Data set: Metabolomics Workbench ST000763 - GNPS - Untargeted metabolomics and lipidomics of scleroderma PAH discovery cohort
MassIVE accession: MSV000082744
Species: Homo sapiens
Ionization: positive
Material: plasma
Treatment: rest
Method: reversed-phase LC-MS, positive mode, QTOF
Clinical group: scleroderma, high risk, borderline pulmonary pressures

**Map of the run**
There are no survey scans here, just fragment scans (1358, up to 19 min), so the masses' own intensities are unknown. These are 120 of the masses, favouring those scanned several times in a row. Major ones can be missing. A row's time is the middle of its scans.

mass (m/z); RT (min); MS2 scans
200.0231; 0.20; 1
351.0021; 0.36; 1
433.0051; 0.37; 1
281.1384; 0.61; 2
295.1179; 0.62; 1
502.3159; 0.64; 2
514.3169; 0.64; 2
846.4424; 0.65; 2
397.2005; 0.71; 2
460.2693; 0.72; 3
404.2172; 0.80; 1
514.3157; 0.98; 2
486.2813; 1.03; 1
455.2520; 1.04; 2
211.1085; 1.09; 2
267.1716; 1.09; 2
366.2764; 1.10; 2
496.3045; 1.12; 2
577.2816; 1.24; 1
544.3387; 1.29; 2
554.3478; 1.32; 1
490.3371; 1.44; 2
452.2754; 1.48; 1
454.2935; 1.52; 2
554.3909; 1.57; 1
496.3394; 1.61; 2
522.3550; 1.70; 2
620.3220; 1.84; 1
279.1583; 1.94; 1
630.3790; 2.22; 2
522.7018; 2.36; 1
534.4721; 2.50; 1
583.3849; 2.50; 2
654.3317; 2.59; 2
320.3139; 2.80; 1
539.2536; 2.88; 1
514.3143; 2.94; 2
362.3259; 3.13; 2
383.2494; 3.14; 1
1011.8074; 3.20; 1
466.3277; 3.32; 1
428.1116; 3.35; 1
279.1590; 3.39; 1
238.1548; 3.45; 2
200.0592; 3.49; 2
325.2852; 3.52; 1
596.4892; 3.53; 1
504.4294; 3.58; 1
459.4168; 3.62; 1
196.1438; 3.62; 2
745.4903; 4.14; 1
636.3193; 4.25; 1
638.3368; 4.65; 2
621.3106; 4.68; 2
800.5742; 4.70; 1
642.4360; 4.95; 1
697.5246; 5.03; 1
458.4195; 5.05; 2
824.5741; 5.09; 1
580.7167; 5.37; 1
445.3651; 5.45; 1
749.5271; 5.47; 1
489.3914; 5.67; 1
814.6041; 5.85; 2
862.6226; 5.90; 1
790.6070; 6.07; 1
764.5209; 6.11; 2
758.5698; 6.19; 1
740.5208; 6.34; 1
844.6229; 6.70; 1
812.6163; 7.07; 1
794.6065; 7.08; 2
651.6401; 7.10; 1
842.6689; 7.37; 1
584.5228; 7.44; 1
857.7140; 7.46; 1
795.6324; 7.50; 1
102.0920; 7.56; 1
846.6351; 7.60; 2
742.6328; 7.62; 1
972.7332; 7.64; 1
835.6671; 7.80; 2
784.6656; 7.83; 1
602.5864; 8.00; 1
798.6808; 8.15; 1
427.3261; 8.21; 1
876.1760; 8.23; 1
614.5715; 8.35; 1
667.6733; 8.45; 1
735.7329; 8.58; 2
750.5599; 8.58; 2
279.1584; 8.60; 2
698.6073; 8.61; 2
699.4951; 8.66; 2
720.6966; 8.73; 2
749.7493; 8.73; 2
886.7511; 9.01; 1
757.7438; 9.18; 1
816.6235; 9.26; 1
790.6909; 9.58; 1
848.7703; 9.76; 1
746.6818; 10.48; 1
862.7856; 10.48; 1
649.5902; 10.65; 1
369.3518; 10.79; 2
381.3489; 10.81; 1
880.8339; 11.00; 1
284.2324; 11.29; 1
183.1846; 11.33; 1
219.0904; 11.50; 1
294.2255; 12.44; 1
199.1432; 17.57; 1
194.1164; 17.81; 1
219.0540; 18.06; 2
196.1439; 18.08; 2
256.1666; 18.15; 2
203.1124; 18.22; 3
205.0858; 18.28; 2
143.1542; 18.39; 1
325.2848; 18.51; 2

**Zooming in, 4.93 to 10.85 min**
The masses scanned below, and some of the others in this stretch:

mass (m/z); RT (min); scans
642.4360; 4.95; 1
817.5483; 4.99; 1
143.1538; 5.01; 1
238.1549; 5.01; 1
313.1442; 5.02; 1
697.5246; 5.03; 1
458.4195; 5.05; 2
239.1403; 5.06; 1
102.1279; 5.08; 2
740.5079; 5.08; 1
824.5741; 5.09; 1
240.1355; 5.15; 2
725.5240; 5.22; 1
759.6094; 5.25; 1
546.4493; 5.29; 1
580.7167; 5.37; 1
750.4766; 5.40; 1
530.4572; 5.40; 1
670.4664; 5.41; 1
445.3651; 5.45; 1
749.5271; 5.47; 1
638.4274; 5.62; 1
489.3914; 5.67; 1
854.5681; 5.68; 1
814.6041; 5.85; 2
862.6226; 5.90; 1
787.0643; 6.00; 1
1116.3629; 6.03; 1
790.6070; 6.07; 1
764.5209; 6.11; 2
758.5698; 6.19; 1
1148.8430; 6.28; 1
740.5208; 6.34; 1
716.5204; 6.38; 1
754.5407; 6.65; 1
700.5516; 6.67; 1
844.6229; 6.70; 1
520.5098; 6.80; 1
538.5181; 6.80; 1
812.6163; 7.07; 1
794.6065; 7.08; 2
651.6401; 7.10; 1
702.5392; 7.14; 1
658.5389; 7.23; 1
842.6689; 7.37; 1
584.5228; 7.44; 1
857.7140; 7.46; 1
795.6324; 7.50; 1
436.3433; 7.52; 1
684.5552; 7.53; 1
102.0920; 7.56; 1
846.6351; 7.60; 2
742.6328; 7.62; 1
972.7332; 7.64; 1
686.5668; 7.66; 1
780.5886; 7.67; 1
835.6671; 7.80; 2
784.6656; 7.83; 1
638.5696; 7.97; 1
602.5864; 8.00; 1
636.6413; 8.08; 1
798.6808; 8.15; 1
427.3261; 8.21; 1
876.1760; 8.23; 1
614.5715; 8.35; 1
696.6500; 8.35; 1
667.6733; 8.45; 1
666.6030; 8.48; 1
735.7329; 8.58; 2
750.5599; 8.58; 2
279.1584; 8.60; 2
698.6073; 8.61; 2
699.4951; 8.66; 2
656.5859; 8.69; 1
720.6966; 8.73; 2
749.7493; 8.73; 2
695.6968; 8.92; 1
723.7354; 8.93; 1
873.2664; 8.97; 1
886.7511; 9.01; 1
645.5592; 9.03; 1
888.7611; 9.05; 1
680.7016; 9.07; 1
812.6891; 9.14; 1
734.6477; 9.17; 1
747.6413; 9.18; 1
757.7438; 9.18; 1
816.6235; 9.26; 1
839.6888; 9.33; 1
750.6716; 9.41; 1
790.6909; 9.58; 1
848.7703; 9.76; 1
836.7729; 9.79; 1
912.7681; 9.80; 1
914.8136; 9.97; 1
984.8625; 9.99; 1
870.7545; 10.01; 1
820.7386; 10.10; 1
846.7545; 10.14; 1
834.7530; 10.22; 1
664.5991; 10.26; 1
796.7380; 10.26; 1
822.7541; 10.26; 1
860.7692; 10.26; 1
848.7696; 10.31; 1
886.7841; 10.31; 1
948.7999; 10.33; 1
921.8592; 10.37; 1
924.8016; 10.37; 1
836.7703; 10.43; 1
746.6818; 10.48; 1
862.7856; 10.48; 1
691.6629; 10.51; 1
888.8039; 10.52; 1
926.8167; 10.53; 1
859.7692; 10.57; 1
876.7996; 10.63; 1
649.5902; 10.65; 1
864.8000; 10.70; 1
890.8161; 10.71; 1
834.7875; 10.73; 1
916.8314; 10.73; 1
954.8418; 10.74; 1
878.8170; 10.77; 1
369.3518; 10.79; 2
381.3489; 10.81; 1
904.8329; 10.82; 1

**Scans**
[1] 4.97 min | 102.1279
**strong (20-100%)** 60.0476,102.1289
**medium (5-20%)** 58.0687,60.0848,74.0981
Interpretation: Best ion formula, uncertain: C6H16N+.

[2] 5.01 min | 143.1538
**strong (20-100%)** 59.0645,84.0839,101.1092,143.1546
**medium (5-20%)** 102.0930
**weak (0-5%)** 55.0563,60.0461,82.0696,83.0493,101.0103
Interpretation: Best ion formula, uncertain: C8H19N2+. This spectrum alone may not be enough to confirm it.

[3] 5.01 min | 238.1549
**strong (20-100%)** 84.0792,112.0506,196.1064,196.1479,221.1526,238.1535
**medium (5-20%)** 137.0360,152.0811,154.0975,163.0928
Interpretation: Best ion formula, uncertain: C12H20N3O2+. This scan alone may not settle the call.

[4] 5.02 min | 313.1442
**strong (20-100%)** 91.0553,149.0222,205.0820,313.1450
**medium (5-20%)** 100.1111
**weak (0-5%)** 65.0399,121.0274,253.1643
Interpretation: Best ion formula, uncertain: C19H21O4+. This scan alone may not settle the call.

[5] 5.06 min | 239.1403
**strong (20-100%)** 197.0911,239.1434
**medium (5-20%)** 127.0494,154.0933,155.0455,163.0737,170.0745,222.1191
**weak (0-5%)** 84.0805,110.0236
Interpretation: Small ions: 110.0236 C5H4NO2+, 84.0805 C5H10N+. Often a marker: 84.0805 (lysine or pipecolate immonium); isomers are possible. Formula: undetermined. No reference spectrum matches.

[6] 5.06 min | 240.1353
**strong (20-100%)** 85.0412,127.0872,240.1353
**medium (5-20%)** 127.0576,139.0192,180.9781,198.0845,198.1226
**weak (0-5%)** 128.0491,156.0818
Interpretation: Small ions: 127.0872 C6H11N2O+. Formula: undetermined. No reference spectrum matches.

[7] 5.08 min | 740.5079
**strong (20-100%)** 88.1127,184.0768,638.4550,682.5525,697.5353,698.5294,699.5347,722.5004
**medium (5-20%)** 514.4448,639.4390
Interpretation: Neutral losses: H2O to 722.5004. Small ions: 88.1127 C5H14N+. Formula: undetermined. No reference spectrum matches.

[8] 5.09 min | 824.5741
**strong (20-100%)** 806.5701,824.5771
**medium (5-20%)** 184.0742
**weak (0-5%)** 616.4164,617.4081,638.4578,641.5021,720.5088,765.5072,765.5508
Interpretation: Best ion formula, uncertain: C46H83NO9P+. Confidence 0.59.
Peak formulas, by exact mass:
824.5771 C46H83NO9P+ precursor
806.5701 C46H81NO8P+ (loss of H2O)
765.5072 C43H74O9P+ (loss of C3H9N)
184.0742 C5H15NO4P+

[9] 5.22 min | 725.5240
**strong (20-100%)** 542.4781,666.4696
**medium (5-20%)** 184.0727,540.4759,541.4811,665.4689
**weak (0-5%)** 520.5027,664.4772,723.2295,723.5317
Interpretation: Ranked ion formulas (unconfirmed): C40H74N2O7P+, score 0.10. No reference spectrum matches.

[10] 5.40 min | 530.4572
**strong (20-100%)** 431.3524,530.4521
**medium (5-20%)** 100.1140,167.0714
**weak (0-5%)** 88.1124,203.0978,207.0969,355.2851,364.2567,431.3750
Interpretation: The ion is C34H60NO3+. Confidence 0.97.
Peak formulas, by exact mass:
530.4521 C34H60NO3+ precursor
431.3524 C28H47O3+ (loss of C6H13N)

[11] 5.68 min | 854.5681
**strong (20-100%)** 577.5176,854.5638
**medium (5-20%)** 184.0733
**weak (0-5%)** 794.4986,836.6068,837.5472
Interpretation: [M+H]+ of PC 42:10, C50H80NO8P (rule-based lipid annotation).
Peak formulas, by exact mass:
854.5638 C50H81NO8P+ precursor
837.5472 C50H78O8P+ (loss of NH3)
577.5176 C37H69O4+
184.0733 C5H15NO4P+

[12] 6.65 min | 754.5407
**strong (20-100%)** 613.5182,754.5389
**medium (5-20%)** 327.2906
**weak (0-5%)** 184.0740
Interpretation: [M+H]+ of PE 37:4, C42H76NO8P (rule-based lipid annotation). Sum composition; the individual chains are not resolved.
Peak formulas, by exact mass:
754.5389 C42H77NO8P+ precursor
613.5182 C40H69O4+ (loss of C2H8NO4P)
327.2906 C20H39O3+

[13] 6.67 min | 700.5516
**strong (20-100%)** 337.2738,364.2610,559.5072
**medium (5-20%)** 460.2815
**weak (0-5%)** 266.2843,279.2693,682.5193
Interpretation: Ranked ion formulas (unconfirmed): C43H74NO6+, score 0.54. Under C43H74NO6+: assigned product ions: 559.5072 C37H67O3+, 337.2738 C21H37O3+. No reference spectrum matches.

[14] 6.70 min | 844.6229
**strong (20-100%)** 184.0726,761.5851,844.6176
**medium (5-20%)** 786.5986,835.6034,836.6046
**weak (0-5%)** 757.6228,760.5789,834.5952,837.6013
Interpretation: [M+H]+ of PC O-42:8, C50H86NO7P (rule-based lipid annotation). Only the total of carbons and double bonds is known.
Peak formulas, by exact mass:
844.6176 C50H87NO7P+ precursor
761.5851 C46H82O6P+ (loss of C4H5NO)
760.5789 C49H79NO3P+
184.0726 C5H15NO4P+

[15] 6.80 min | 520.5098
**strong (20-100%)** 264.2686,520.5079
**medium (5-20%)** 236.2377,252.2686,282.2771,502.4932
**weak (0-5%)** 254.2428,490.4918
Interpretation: The ion is C34H66NO2+. Confidence 1.00. Class: Sphingolipids.
Peak formulas, by exact mass:
520.5079 C34H66NO2+ precursor
264.2686 C18H34N+
252.2686 C17H34N+
236.2377 C16H30N+

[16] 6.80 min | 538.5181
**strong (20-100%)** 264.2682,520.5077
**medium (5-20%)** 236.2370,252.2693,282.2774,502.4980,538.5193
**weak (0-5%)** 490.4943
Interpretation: Level 3: Cer 18:1;O2/16:0 | C34H67NO3 | [M+H]+.
Peak formulas, by exact mass:
538.5193 C34H68NO3+ precursor
520.5077 C34H66NO2+ (loss of H2O)
502.4980 C34H64NO+ (loss of 2 H2O)
282.2774 C18H36NO+
264.2682 C18H34N+
252.2693 C17H34N+
236.2370 C16H30N+

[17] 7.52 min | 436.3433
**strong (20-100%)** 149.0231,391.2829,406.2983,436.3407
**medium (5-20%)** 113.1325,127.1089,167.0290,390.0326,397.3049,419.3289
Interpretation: Ion C26H46NO4+, likely [M+NH4]+ of C26H42O4; structure open. Confidence 0.88. Class: Benzene and substituted derivatives. This scan alone may not settle the call.
Peak formulas, by exact mass:
436.3407 C26H46NO4+ precursor
391.2829 C24H39O4+ (loss of C2H7N)
149.0231 C8H5O3+
113.1325 C8H17+

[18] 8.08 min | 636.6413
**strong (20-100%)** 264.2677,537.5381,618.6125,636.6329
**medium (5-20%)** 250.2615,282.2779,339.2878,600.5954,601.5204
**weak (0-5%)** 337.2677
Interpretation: Ranked ion formulas (unconfirmed): C45H82N+, score 0.35. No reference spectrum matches.

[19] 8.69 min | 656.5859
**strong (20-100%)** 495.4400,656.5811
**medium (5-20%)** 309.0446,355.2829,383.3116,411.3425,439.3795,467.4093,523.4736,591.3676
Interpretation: Best ion formula, uncertain: C39H78NO6+.
Peak formulas, by exact mass:
656.5811 C39H78NO6+ precursor
523.4736 C33H63O4+ (loss of C6H15NO2)
495.4400 C31H59O4+ (loss of C8H19NO2)
467.4093 C29H55O4+ (loss of C10H23NO2)
439.3795 C27H51O4+
355.2829 C21H39O4+

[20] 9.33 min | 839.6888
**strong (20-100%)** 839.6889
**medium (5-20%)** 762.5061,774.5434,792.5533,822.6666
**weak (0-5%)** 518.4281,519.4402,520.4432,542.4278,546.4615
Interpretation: Best ion formula, uncertain: C53H92NO6+. What was isolated is the M+1 isotope of that ion.

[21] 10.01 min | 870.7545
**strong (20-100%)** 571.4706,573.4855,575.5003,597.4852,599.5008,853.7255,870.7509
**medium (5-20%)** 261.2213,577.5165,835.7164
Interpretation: [M+NH4]+ of TG 52:5, C55H96O6 (rule-based lipid annotation).
Peak formulas, by exact mass:
870.7509 C55H100NO6+ precursor
853.7255 C55H97O6+ (loss of NH3)
835.7164 C55H95O5+ (loss of H2O + NH3)
599.5008 C39H67O4+
597.4852 C39H65O4+
577.5165 C37H69O4+
575.5003 C37H67O4+
573.4855 C37H65O4+
571.4706 C37H63O4+
261.2213 C18H29O+

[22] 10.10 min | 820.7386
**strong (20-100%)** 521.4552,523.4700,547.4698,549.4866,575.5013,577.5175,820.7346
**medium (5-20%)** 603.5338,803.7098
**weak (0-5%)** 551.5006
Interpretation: Level 3: TG 48:2 | C51H94O6 | [M+NH4]+.
Peak formulas, by exact mass:
820.7346 C51H98NO6+ precursor
803.7098 C51H95O6+ (loss of NH3)
603.5338 C39H71O4+
577.5175 C37H69O4+
575.5013 C37H67O4+
551.5006 C35H67O4+
549.4866 C35H65O4+
547.4698 C35H63O4+
523.4700 C33H63O4+
521.4552 C33H61O4+

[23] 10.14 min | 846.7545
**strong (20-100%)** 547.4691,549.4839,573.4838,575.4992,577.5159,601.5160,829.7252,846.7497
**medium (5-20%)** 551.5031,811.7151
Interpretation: Lipid: TG 50:3 (C53H96O6, [M+NH4]+).
Peak formulas, by exact mass:
846.7497 C53H100NO6+ precursor
829.7252 C53H97O6+ (loss of NH3)
811.7151 C53H95O5+ (loss of H2O + NH3)
601.5160 C39H69O4+
577.5159 C37H69O4+
551.5031 C35H67O4+
547.4691 C35H63O4+

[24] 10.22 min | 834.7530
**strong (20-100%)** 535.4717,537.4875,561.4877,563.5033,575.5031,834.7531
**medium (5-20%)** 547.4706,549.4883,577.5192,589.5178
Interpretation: Level 3: TG 49:2 | C52H96O6 | [M+NH4]+.
Peak formulas, by exact mass:
834.7531 C52H100NO6+ precursor
589.5178 C38H69O4+
577.5192 C37H69O4+
575.5031 C37H67O4+
563.5033 C36H67O4+
561.4877 C36H65O4+
549.4883 C35H65O4+
547.4706 C35H63O4+
537.4875 C34H65O4+
535.4717 C34H63O4+

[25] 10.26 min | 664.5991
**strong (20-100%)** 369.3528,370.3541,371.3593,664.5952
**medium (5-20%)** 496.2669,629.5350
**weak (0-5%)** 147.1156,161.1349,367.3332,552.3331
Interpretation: [M+NH4]+ of CE 18:3, C45H74O2 (rule-based lipid annotation).
Peak formulas, by exact mass:
664.5952 C45H78NO2+ precursor
369.3528 C27H45+

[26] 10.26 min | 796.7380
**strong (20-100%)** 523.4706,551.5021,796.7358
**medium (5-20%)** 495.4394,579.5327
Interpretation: triacylglycerol; TG 46:0; C49H94O6; [M+NH4]+.
Peak formulas, by exact mass:
796.7358 C49H98NO6+ precursor
579.5327 C37H71O4+
551.5021 C35H67O4+
523.4706 C33H63O4+
495.4394 C31H59O4+

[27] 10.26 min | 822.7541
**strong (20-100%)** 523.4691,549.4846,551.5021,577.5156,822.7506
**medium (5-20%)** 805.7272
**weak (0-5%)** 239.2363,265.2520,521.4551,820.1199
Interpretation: Lipid: TG 48:1 (C51H96O6, [M+NH4]+).
Peak formulas, by exact mass:
822.7506 C51H100NO6+ precursor
805.7272 C51H97O6+ (loss of NH3)
577.5156 C37H69O4+
551.5021 C35H67O4+
549.4846 C35H65O4+
523.4691 C33H63O4+
521.4551 C33H61O4+

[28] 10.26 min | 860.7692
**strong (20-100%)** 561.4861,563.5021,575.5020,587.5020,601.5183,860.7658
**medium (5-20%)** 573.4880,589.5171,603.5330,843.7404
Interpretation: Lipid: TG 51:3 (C54H98O6, [M+NH4]+).
Peak formulas, by exact mass:
860.7658 C54H102NO6+ precursor
843.7404 C54H99O6+ (loss of NH3)
603.5330 C39H71O4+
601.5183 C39H69O4+
589.5171 C38H69O4+
587.5020 C38H67O4+
575.5020 C37H67O4+
573.4880 C37H65O4+
563.5021 C36H67O4+
561.4861 C36H65O4+

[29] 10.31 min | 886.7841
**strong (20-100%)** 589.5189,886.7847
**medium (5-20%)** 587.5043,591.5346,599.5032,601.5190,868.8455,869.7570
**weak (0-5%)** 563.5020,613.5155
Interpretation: Level 3: TG 53:4 | C56H100O6 | [M+NH4]+.
Peak formulas, by exact mass:
886.7847 C56H104NO6+ precursor
869.7570 C56H101O6+ (loss of NH3)
613.5155 C40H69O4+
601.5190 C39H69O4+
599.5032 C39H67O4+
591.5346 C38H71O4+
589.5189 C38H69O4+
587.5043 C38H67O4+
563.5020 C36H67O4+

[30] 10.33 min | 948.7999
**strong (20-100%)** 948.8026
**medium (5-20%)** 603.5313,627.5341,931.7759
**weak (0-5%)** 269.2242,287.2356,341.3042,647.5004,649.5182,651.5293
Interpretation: triacylglycerol; TG 58:8; C61H102O6; [M+NH4]+.
Peak formulas, by exact mass:
948.8026 C61H106NO6+ precursor
931.7759 C61H103O6+ (loss of NH3)
649.5182 C43H69O4+
647.5004 C43H67O4+
627.5341 C41H71O4+
603.5313 C39H71O4+
341.3042 C21H41O3+
287.2356 C20H31O+

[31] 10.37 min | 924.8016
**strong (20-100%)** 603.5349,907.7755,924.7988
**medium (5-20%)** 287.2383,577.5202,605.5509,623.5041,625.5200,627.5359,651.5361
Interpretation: [M+NH4]+ of TG 56:6, C59H102O6 (rule-based lipid annotation). Sum composition; the individual chains are not resolved.
Peak formulas, by exact mass:
924.7988 C59H106NO6+ precursor
907.7755 C59H103O6+ (loss of NH3)
651.5361 C43H71O4+
627.5359 C41H71O4+
625.5200 C41H69O4+
623.5041 C41H67O4+
605.5509 C39H73O4+
603.5349 C39H71O4+
577.5202 C37H69O4+
287.2383 C20H31O+

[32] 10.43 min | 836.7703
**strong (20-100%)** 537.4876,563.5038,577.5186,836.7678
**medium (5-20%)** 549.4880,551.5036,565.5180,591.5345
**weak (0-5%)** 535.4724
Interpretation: triacylglycerol; TG 49:1; C52H98O6; [M+NH4]+. Only the total of carbons and double bonds is known.
Peak formulas, by exact mass:
836.7678 C52H102NO6+ precursor
591.5345 C38H71O4+
577.5186 C37H69O4+
565.5180 C36H69O4+
563.5038 C36H67O4+
551.5036 C35H67O4+
549.4880 C35H65O4+
537.4876 C34H65O4+

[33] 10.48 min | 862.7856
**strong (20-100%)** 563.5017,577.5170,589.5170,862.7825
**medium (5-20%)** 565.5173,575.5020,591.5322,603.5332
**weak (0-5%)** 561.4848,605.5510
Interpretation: [M+NH4]+ of TG 51:2, C54H100O6 (rule-based lipid annotation). Only the total of carbons and double bonds is known.
Peak formulas, by exact mass:
862.7825 C54H104NO6+ precursor
605.5510 C39H73O4+
603.5332 C39H71O4+
591.5322 C38H71O4+
589.5170 C38H69O4+
577.5170 C37H69O4+
575.5020 C37H67O4+
565.5173 C36H69O4+
563.5017 C36H67O4+
561.4848 C36H65O4+

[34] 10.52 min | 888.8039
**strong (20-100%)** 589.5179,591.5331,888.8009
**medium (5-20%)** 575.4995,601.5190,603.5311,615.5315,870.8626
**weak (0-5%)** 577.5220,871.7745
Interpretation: Level 3: TG 53:3 | C56H102O6 | [M+NH4]+.
Peak formulas, by exact mass:
888.8009 C56H106NO6+ precursor
871.7745 C56H103O6+ (loss of NH3)
615.5315 C40H71O4+
603.5311 C39H71O4+
601.5190 C39H69O4+
591.5331 C38H71O4+
589.5179 C38H69O4+
577.5220 C37H69O4+

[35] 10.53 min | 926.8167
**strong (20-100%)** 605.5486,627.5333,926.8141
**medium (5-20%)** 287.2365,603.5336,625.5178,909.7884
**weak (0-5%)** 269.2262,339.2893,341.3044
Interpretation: [M+NH4]+ of TG 56:5, C59H104O6 (rule-based lipid annotation).
Peak formulas, by exact mass:
926.8141 C59H108NO6+ precursor
909.7884 C59H105O6+ (loss of NH3)
627.5333 C41H71O4+
625.5178 C41H69O4+
605.5486 C39H73O4+
603.5336 C39H71O4+
341.3044 C21H41O3+
339.2893 C21H39O3+
287.2365 C20H31O+
269.2262 C20H29+

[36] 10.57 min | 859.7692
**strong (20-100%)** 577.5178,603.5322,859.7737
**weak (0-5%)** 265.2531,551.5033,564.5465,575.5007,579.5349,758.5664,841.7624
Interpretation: Ion C55H103O6+, likely [M+H]+ of C55H102O6; structure open. Confidence 0.99. Class: Glycerolipids.
Peak formulas, by exact mass:
859.7737 C55H103O6+ precursor
841.7624 C55H101O5+ (loss of H2O)
603.5322 C39H71O4+
579.5349 C37H71O4+
577.5178 C37H69O4+
575.5007 C37H67O4+

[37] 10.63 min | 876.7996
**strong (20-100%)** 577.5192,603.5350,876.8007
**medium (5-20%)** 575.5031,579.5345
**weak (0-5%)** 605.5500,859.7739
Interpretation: Comes out with scan 36, and together they fit one molecule, C55H102O6, as [M+H]+ there and [M+NH4]+ here. triacylglycerol; TG 52:2; C55H102O6; [M+NH4]+. Only the total of carbons and double bonds is known.
Peak formulas, by exact mass:
876.8007 C55H106NO6+ precursor
605.5500 C39H73O4+
603.5350 C39H71O4+
579.5345 C37H71O4+
577.5192 C37H69O4+
575.5031 C37H67O4+

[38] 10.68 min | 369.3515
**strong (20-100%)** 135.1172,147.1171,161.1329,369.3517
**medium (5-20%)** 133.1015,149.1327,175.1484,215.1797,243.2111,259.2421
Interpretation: The ion is C27H45+. Confidence 1.00. Class: Steroids and steroid derivatives.
Peak formulas, by exact mass:
369.3517 C27H45+ precursor
259.2421 C19H31+ (loss of C8H14)
243.2111 C18H27+ (loss of C9H18)
215.1797 C16H23+ (loss of C11H22)
175.1484 C13H19+ (loss of C14H26)
161.1329 C12H17+
149.1327 C11H17+
147.1171 C11H15+
135.1172 C10H15+
133.1015 C10H13+

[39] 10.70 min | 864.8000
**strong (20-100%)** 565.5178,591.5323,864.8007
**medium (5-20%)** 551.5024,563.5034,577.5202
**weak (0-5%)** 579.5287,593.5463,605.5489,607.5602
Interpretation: [M+NH4]+ of TG 51:1, C54H102O6 (rule-based lipid annotation). Sum composition; the individual chains are not resolved.
Peak formulas, by exact mass:
864.8007 C54H106NO6+ precursor
605.5489 C39H73O4+
591.5323 C38H71O4+
577.5202 C37H69O4+
565.5178 C36H69O4+
563.5034 C36H67O4+
551.5024 C35H67O4+

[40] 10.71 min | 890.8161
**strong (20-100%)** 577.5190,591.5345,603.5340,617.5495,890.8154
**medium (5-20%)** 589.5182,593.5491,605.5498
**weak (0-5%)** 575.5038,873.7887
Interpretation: Lipid: TG 53:2 (C56H104O6, [M+NH4]+).
Peak formulas, by exact mass:
890.8154 C56H108NO6+ precursor
617.5495 C40H73O4+
605.5498 C39H73O4+
603.5340 C39H71O4+
593.5491 C38H73O4+
591.5345 C38H71O4+
589.5182 C38H69O4+
577.5190 C37H69O4+

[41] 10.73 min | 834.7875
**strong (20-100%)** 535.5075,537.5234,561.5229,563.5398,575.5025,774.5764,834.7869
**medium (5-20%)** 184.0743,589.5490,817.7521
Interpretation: Ion C53H104NO5+, likely [M+NH4]+ of C53H100O5; structure open. Confidence 0.98. Class: Glycerolipids.
Peak formulas, by exact mass:
834.7869 C53H104NO5+ precursor
563.5398 C37H71O3+
561.5229 C37H69O3+
537.5234 C35H69O3+
535.5075 C35H67O3+

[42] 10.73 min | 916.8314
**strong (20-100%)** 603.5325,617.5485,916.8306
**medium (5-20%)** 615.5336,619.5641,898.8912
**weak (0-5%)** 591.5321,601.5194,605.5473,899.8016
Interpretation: triacylglycerol; TG 55:3; C58H106O6; [M+NH4]+.
Peak formulas, by exact mass:
916.8306 C58H110NO6+ precursor
899.8016 C58H107O6+ (loss of NH3)
619.5641 C40H75O4+
617.5485 C40H73O4+
615.5336 C40H71O4+
605.5473 C39H73O4+
603.5325 C39H71O4+
601.5194 C39H69O4+
591.5321 C38H71O4+

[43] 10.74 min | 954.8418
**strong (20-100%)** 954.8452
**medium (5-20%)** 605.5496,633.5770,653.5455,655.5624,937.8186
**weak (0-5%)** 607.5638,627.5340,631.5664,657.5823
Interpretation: The ion is C61H112NO6+. Confidence 1.00. Class: Glycerolipids.
Peak formulas, by exact mass:
954.8452 C61H112NO6+ precursor
937.8186 C61H109O6+ (loss of NH3)
657.5823 C43H77O4+
655.5624 C43H75O4+
631.5664 C41H75O4+
627.5340 C41H71O4+
607.5638 C39H75O4+
605.5496 C39H73O4+

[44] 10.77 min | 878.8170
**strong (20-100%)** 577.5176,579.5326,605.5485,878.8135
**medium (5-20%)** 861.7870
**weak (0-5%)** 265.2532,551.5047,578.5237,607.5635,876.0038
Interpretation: [M+NH4]+ of TG 52:1, C55H104O6 (rule-based lipid annotation).
Peak formulas, by exact mass:
878.8135 C55H108NO6+ precursor
861.7870 C55H105O6+ (loss of NH3)
607.5635 C39H75O4+
605.5485 C39H73O4+
579.5326 C37H71O4+
577.5176 C37H69O4+

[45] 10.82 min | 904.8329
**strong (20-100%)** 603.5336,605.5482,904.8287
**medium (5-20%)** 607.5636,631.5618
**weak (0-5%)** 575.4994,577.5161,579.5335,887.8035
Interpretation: Level 3: TG 54:2 | C57H106O6 | [M+NH4]+.
Peak formulas, by exact mass:
904.8287 C57H110NO6+ precursor
607.5636 C39H75O4+
605.5482 C39H73O4+
603.5336 C39H71O4+
577.5161 C37H69O4+

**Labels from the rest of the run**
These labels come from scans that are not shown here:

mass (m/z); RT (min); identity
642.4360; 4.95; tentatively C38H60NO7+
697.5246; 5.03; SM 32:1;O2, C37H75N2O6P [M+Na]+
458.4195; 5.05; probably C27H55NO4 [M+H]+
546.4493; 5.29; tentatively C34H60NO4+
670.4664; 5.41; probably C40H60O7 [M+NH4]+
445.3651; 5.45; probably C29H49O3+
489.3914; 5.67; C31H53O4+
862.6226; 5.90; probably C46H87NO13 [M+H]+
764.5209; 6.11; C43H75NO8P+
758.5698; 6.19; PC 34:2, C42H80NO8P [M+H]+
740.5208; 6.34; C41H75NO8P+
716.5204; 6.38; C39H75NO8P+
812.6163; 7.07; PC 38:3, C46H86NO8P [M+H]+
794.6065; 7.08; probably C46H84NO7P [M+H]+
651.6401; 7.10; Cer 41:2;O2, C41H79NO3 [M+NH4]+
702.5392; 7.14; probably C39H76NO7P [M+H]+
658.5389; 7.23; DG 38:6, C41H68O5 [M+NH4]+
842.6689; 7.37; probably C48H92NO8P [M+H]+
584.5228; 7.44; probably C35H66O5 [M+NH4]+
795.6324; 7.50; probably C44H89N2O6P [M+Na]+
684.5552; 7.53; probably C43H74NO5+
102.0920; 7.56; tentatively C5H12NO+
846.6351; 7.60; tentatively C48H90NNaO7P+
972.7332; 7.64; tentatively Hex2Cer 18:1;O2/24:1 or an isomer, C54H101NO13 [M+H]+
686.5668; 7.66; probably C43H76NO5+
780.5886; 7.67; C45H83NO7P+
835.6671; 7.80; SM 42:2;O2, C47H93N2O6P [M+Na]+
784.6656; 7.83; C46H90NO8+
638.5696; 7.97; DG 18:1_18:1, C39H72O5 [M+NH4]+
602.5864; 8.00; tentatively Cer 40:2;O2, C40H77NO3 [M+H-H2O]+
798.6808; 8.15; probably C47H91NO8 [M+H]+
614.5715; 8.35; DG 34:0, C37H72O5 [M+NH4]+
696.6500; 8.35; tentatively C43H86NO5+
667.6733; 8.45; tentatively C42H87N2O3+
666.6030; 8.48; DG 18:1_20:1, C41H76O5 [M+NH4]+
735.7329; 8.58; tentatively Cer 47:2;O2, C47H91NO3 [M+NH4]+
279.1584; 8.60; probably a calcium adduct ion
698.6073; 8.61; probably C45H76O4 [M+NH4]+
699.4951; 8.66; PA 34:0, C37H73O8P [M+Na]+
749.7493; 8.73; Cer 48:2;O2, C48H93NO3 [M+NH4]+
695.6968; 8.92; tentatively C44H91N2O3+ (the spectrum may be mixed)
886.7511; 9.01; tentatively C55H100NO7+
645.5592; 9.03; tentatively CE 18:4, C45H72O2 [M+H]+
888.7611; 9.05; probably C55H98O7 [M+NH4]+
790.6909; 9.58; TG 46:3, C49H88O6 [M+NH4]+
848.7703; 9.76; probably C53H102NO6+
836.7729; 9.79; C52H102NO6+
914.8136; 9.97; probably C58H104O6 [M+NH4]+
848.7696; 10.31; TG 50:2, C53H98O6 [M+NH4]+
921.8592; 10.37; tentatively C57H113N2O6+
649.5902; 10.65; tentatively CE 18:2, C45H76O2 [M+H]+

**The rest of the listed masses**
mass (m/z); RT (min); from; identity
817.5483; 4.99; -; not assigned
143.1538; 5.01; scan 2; tentatively C8H19N2+
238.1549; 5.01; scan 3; tentatively C12H20N3O2+
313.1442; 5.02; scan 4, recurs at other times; tentatively C19H21O4+ (perhaps background, or a peak's tail)
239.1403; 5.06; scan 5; not assigned
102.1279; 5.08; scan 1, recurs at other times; tentatively C6H16N+ (perhaps background, or a peak's tail)
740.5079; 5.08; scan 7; not assigned
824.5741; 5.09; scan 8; tentatively C46H83NO9P+
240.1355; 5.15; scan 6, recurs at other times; not assigned (perhaps background, or a peak's tail)
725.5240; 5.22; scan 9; not assigned
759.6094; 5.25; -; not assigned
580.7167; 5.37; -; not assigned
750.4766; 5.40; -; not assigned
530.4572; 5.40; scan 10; C34H60NO3+
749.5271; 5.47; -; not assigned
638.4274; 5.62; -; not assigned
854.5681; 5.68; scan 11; PC 42:10, C50H80NO8P [M+H]+
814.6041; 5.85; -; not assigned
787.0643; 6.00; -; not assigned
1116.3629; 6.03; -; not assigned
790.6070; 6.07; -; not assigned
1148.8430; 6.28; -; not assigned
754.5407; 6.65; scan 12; PE 37:4, C42H76NO8P [M+H]+
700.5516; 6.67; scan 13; not assigned
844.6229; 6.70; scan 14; PC O-42:8, C50H86NO7P [M+H]+
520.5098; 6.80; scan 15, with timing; probably [M+H-H2O]+ of the molecule that gives 538.5181 (Cer 18:1;O2/16:0)
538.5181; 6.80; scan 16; Cer 18:1;O2/16:0, C34H67NO3 [M+H]+
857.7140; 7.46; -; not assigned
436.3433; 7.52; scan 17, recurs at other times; probably C26H42O4 [M+NH4]+ (perhaps background, or a peak's tail)
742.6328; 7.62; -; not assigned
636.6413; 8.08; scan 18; not assigned
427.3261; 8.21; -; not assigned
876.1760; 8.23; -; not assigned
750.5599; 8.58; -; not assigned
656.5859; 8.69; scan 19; tentatively C39H78NO6+
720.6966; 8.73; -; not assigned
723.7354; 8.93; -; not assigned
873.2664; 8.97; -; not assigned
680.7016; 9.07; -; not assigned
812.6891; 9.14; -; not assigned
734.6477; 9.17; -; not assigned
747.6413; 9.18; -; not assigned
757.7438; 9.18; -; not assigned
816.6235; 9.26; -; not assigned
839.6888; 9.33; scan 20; perhaps an isotope peak of C53H92NO6+
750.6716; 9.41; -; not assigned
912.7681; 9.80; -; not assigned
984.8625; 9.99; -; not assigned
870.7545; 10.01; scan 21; TG 52:5, C55H96O6 [M+NH4]+
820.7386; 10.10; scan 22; TG 48:2, C51H94O6 [M+NH4]+
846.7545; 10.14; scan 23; TG 50:3, C53H96O6 [M+NH4]+
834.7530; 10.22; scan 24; TG 49:2, C52H96O6 [M+NH4]+
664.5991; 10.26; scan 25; CE 18:3, C45H74O2 [M+NH4]+
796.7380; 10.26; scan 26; TG 46:0, C49H94O6 [M+NH4]+
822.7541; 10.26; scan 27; TG 48:1, C51H96O6 [M+NH4]+
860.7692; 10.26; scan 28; TG 51:3, C54H98O6 [M+NH4]+
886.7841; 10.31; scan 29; TG 53:4, C56H100O6 [M+NH4]+
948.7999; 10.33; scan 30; TG 58:8, C61H102O6 [M+NH4]+
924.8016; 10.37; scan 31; TG 56:6, C59H102O6 [M+NH4]+
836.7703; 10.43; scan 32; TG 49:1, C52H98O6 [M+NH4]+
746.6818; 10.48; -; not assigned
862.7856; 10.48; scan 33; TG 51:2, C54H100O6 [M+NH4]+
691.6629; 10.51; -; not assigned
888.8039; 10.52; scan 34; TG 53:3, C56H102O6 [M+NH4]+
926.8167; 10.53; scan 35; TG 56:5, C59H104O6 [M+NH4]+
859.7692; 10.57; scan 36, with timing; probably [M+H]+ of the molecule that gives 876.7996 (TG 52:2)
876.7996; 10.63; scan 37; TG 52:2, C55H102O6 [M+NH4]+
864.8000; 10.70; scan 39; TG 51:1, C54H102O6 [M+NH4]+
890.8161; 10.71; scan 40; TG 53:2, C56H104O6 [M+NH4]+
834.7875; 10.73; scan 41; probably C53H100O5 [M+NH4]+
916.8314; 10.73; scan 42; TG 55:3, C58H106O6 [M+NH4]+
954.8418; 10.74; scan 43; C61H112NO6+
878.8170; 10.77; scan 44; TG 52:1, C55H104O6 [M+NH4]+
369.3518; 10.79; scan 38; C27H45+
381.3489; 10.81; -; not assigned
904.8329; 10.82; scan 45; TG 54:2, C57H106O6 [M+NH4]+

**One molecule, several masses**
- At 6.80 min, 2 masses probably come from one molecule, Cer 18:1;O2/16:0 (C34H67NO3): 538.5181 [M+H]+ and 520.5098 [M+H-H2O]+.
- At 10.63 min, 2 masses probably come from one molecule, TG 52:2 (C55H102O6): 876.7996 [M+NH4]+ and 859.7692 [M+H]+.